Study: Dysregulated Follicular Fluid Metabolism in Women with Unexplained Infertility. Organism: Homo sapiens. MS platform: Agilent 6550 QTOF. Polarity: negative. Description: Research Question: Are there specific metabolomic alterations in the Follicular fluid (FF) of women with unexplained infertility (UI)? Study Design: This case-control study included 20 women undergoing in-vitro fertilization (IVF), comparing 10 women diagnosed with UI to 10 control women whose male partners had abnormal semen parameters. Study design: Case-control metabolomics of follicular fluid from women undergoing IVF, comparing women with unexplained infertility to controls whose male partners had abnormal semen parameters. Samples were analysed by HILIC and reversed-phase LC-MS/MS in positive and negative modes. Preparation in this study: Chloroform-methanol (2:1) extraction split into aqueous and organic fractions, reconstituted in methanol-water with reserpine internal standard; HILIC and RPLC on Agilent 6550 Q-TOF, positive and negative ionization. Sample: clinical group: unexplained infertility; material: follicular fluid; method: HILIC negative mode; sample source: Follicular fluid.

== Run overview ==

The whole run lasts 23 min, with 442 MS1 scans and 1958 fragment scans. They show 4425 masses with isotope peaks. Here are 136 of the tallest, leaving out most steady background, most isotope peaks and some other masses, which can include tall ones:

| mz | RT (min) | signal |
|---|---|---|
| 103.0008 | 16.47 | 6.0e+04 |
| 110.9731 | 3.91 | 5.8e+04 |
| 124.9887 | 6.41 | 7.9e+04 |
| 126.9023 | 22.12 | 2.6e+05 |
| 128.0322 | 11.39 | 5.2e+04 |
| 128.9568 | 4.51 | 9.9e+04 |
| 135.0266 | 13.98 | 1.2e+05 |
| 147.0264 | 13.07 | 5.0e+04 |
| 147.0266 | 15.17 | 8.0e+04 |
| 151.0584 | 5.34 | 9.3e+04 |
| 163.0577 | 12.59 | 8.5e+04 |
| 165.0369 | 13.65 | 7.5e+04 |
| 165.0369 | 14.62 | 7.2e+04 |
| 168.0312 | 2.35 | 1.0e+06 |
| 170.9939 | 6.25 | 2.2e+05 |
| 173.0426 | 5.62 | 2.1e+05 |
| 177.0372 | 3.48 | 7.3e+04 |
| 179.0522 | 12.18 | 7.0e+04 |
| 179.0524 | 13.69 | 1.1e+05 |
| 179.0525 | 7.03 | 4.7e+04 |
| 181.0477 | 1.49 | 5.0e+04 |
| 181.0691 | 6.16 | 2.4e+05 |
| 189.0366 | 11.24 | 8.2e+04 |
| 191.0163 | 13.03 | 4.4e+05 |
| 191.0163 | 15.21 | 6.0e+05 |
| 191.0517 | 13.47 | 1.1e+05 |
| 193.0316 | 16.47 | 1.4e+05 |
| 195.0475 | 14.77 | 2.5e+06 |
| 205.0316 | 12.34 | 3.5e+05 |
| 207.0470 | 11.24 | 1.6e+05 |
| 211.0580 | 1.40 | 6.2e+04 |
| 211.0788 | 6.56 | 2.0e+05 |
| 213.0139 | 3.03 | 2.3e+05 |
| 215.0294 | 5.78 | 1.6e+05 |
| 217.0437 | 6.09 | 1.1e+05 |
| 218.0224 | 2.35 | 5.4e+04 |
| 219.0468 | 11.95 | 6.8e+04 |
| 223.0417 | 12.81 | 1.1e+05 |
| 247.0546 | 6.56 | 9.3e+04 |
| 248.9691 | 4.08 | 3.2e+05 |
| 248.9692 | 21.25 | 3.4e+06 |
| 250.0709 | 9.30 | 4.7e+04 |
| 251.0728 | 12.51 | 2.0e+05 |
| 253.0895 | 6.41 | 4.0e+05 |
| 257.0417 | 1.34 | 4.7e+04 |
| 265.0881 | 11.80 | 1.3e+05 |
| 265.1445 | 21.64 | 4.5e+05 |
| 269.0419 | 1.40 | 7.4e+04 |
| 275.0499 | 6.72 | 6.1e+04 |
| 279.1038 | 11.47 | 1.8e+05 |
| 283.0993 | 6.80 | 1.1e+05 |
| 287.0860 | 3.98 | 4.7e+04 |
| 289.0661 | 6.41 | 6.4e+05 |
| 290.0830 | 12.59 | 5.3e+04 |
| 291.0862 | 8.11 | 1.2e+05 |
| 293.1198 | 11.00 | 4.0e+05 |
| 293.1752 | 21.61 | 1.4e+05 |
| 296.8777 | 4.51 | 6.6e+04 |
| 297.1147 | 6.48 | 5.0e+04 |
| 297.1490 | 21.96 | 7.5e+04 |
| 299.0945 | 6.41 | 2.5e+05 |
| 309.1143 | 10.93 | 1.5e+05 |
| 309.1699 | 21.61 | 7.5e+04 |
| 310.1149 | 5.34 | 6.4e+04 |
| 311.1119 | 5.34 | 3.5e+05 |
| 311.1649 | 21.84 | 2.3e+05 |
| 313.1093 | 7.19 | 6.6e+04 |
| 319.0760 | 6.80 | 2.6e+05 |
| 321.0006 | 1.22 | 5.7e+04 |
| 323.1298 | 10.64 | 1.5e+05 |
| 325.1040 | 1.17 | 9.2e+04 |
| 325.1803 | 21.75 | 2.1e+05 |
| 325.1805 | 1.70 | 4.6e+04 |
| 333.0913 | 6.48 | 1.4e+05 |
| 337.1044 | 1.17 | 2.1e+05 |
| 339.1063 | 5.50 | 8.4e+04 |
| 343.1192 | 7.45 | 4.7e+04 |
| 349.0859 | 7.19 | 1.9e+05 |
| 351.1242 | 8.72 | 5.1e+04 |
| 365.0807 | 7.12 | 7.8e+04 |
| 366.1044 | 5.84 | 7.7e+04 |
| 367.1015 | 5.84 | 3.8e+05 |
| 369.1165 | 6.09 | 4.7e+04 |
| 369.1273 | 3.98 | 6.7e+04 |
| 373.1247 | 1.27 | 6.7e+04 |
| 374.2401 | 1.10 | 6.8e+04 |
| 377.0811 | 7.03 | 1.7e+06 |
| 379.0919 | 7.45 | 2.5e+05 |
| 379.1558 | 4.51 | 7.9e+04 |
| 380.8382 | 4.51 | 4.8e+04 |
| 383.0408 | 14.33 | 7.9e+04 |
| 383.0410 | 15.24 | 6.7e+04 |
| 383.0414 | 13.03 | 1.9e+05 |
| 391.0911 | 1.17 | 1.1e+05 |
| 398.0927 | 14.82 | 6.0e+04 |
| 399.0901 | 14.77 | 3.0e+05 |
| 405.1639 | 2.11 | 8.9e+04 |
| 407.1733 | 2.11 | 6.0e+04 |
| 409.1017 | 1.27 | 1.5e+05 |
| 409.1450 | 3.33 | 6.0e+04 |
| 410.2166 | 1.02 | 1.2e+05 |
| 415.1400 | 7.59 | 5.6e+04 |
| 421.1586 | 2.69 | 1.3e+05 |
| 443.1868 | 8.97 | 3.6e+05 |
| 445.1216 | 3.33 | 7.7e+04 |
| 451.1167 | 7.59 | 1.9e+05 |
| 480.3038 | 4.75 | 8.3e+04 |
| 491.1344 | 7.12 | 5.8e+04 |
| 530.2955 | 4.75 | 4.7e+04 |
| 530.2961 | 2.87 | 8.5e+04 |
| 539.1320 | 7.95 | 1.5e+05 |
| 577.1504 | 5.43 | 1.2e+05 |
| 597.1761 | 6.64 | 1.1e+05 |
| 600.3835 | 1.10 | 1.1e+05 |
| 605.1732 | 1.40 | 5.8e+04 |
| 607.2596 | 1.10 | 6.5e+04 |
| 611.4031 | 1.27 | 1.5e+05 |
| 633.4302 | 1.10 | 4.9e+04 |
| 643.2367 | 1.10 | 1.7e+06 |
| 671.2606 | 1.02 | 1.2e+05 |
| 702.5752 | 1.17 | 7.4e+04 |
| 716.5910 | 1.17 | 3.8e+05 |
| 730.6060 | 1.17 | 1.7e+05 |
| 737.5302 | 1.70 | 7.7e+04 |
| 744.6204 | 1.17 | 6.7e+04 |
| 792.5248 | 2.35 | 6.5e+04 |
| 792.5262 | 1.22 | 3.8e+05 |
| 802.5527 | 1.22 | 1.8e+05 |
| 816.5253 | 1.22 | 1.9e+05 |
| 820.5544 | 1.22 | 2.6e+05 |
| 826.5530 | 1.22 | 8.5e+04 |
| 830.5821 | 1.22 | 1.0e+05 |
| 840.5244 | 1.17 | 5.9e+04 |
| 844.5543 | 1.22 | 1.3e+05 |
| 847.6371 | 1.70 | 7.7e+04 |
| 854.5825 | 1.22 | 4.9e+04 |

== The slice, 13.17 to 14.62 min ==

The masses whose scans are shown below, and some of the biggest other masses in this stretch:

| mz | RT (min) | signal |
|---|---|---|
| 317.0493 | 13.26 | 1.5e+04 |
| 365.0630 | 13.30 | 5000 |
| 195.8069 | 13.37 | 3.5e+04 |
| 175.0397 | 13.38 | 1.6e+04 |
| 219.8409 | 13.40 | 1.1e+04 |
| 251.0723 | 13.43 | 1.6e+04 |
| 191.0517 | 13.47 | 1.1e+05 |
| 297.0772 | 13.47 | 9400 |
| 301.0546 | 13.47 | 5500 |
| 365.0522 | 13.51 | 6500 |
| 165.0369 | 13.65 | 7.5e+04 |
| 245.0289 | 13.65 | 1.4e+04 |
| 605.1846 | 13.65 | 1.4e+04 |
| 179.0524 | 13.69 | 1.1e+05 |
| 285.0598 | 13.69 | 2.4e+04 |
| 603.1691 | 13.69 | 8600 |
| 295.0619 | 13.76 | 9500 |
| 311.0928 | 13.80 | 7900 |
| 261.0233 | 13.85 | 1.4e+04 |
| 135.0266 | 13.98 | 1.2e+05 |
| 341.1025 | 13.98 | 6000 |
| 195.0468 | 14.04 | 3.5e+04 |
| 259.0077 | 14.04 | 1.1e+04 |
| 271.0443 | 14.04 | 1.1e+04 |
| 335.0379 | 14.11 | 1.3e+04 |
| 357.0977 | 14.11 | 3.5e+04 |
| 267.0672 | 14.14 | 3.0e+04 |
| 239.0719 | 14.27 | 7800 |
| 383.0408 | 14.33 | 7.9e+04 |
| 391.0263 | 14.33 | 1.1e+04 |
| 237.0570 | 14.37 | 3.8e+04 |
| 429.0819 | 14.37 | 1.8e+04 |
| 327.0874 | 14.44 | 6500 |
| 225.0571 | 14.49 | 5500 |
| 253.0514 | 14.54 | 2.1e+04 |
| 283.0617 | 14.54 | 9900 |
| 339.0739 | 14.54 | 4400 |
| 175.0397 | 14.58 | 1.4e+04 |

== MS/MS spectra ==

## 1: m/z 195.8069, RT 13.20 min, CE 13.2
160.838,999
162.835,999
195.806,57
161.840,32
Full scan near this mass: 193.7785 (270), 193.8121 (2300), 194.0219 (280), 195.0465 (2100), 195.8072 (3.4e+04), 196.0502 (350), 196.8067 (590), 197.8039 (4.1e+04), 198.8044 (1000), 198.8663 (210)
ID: Likely inorganic or metal-containing ion. Estimated probability 0.80.

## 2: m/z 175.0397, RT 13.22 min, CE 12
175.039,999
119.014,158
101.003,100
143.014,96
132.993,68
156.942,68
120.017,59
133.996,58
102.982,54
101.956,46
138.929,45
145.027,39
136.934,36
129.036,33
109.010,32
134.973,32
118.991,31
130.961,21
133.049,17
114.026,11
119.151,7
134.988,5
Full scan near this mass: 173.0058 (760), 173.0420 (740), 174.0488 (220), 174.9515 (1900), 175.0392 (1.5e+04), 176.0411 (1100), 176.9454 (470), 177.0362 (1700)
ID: Composition C10H7O3-; not identified further. This scan alone may not settle the call.

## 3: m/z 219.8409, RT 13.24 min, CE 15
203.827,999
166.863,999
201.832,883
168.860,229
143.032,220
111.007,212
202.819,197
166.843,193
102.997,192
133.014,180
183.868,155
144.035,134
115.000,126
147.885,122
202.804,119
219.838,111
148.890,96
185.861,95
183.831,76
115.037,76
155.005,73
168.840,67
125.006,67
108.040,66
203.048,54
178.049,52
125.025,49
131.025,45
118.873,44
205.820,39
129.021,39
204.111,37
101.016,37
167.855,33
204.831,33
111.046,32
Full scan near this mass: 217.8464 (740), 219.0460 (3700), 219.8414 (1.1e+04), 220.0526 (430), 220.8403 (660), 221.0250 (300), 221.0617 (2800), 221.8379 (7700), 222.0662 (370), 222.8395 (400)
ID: Likely inorganic or metal-containing ion. This scan alone may not settle the call. Estimated probability 0.78.

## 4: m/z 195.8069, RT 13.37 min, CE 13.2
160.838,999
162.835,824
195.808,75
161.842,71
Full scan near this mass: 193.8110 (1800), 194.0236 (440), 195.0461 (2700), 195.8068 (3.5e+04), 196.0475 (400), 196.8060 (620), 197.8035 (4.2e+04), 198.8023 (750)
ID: Likely inorganic or metal-containing ion. Estimated probability 0.80.

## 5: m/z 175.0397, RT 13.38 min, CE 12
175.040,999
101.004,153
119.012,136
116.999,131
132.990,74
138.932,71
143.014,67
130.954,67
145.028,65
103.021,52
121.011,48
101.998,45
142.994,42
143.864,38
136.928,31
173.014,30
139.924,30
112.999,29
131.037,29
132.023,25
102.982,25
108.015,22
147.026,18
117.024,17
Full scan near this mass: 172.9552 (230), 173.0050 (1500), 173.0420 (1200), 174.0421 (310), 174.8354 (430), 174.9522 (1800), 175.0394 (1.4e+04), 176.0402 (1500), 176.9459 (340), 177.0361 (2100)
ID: Composition C10H7O3-; not identified further. This scan alone may not settle the call.

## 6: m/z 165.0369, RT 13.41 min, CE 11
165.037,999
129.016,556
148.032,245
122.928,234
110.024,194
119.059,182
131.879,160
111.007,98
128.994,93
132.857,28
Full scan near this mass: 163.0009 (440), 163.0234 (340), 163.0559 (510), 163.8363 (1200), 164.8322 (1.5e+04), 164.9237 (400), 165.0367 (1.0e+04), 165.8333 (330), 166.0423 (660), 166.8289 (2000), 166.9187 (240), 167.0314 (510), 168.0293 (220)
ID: Neutral losses: 2 H2O to 129.016. No formula scored well. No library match. The spectrum may be mixed.

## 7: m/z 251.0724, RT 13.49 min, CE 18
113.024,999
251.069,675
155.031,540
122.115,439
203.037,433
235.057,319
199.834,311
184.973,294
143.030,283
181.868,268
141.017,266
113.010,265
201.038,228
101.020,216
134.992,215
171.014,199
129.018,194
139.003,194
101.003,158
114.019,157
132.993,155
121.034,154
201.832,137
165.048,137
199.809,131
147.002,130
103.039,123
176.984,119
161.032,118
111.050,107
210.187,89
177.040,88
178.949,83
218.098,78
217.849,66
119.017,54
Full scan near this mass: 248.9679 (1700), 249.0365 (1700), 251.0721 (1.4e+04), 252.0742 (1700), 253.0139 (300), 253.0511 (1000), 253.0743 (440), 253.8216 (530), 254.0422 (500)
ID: Small ions: 113.024 C5H5O3-. Often a marker: 113.024 (hexuronic acid or hexose fragment); isomers are possible. No formula scored well. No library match.

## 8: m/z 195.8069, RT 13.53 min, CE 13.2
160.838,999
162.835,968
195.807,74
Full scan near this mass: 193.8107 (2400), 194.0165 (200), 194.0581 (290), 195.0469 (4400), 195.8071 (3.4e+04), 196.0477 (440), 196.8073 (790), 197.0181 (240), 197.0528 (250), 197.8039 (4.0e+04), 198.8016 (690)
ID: Likely inorganic or metal-containing ion. Estimated probability 0.80.

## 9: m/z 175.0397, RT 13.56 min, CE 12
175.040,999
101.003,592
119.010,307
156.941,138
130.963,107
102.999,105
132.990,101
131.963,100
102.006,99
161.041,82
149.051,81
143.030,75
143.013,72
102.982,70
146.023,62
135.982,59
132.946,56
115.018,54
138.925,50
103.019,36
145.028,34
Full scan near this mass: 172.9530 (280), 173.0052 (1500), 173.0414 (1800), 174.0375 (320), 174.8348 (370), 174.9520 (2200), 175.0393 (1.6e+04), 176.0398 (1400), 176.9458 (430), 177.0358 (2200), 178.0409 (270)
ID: Best ion formula, uncertain: C10H7O3-. This scan alone may not settle the call.

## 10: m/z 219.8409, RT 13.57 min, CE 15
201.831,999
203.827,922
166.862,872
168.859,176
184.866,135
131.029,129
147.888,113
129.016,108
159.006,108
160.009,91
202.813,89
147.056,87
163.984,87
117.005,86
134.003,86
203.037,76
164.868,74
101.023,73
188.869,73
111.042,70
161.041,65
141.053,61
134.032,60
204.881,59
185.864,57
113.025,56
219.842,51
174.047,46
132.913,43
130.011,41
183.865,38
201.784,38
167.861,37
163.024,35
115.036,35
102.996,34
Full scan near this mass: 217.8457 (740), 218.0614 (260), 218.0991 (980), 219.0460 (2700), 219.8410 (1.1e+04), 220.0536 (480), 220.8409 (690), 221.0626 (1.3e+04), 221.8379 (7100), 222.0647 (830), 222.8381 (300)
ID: Likely inorganic or metal-containing ion. Estimated probability 0.80.

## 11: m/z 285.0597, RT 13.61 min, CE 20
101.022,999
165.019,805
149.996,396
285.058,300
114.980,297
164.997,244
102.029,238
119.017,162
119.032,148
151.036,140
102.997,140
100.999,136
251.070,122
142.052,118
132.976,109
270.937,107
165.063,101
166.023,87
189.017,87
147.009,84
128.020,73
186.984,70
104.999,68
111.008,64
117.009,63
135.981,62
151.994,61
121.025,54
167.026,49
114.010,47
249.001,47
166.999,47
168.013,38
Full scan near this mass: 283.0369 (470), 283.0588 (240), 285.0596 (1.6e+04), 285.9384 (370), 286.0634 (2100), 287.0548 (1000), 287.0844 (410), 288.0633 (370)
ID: Best ion formula, uncertain: C12H13O8-. Some main peaks are unassigned, so the spectrum may be mixed.

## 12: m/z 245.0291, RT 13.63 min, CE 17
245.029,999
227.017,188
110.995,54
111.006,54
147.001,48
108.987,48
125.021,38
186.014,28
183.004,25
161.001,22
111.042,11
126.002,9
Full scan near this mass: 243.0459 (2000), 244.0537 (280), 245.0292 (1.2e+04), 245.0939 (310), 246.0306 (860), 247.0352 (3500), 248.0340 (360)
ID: [M-H]- of C9H10O8; best candidate, uncertain: O=C(O)C1CC(C(=O)O)C(C(=O)O)C1C(=O)O.

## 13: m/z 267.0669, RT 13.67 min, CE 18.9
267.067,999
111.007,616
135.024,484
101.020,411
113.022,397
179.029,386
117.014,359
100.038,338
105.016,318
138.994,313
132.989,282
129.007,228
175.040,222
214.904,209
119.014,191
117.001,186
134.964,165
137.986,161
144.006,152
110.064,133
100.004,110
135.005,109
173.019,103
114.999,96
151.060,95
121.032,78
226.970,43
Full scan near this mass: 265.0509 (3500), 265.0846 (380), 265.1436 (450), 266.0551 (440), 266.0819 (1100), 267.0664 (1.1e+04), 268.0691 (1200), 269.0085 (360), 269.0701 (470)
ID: Neutral losses: C5H8O4 to 135.024, C6H10O5 to 105.016. Small ions: 100.004 C3H2NO3-. No formula scored well. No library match.

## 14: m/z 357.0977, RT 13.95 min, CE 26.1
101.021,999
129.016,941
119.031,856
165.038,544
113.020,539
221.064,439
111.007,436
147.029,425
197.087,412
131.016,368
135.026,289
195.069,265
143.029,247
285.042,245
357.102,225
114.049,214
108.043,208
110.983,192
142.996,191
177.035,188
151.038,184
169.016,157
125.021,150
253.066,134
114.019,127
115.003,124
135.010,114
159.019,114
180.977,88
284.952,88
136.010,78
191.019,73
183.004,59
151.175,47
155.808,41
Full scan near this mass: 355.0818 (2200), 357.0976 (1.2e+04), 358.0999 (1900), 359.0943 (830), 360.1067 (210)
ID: Neutral losses: C6H12O6 to 177.035. Small ions: 115.003 C4H3O4-, 114.019 C4H4NO3-. No formula scored well. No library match.

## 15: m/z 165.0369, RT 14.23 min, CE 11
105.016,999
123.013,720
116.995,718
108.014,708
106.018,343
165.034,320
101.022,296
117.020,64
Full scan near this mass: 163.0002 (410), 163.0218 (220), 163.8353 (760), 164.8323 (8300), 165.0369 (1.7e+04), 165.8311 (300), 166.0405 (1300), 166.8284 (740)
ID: Neutral losses: C2H4O2 to 105.016, CH2O2 + H2O to 101.022. No formula scored well. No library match.

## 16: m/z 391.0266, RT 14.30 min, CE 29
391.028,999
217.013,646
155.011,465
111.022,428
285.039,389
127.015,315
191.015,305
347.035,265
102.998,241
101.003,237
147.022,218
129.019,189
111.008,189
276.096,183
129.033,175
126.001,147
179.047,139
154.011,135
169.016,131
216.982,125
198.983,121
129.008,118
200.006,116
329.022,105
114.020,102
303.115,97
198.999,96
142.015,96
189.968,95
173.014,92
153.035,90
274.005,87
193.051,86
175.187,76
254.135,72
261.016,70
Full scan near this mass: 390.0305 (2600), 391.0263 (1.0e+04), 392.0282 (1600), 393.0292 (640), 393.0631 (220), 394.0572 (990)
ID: Small ions: 129.019 C5H5O4-, 111.008 C5H3O3-. No formula scored well. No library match.

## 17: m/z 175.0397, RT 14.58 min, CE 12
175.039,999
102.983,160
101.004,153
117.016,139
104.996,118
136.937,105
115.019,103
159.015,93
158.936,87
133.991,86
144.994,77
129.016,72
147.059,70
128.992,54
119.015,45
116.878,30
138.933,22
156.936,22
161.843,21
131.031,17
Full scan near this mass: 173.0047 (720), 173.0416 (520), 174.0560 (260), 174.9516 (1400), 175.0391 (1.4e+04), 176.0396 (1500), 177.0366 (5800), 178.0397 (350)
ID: Best ion formula, uncertain: C10H7O3-. This scan alone may not settle the call.

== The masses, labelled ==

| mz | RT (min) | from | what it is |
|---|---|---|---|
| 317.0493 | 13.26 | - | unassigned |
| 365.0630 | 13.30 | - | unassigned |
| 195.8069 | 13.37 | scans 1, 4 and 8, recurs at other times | probably an inorganic or metal-containing ion (perhaps background, or a peak's tail) |
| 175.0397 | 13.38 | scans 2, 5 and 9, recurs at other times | probably C10H7O3- (perhaps background, or a peak's tail) |
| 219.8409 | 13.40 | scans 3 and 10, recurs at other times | probably an inorganic or metal-containing ion (perhaps background, or a peak's tail) |
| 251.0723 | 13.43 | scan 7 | unassigned |
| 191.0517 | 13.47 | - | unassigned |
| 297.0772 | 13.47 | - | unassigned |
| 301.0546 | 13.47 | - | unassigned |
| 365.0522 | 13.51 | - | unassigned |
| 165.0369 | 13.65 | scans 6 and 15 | unassigned |
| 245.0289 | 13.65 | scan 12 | tentatively O=C(O)C1CC(C(=O)O)C(C(=O)O)C1C(=O)O, C9H10O8 [M-H]- |
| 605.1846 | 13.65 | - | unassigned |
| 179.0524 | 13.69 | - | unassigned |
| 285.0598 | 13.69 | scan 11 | tentatively C12H13O8- (the spectrum may be mixed) |
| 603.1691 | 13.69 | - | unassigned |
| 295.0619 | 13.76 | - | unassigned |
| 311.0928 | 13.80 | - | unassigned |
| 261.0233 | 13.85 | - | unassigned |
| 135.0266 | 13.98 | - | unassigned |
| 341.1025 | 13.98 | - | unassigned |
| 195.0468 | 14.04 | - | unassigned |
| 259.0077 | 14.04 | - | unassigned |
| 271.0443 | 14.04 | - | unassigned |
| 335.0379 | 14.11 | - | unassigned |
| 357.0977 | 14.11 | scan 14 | unassigned |
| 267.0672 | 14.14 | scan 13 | unassigned |
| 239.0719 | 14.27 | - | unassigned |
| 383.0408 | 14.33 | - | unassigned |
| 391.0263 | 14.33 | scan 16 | unassigned |
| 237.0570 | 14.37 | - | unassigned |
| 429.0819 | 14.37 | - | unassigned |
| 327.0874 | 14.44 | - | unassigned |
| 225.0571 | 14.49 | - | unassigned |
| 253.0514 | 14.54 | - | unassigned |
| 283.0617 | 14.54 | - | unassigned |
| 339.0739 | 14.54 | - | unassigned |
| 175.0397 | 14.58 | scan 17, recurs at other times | tentatively C10H7O3- (perhaps background, or a peak's tail) |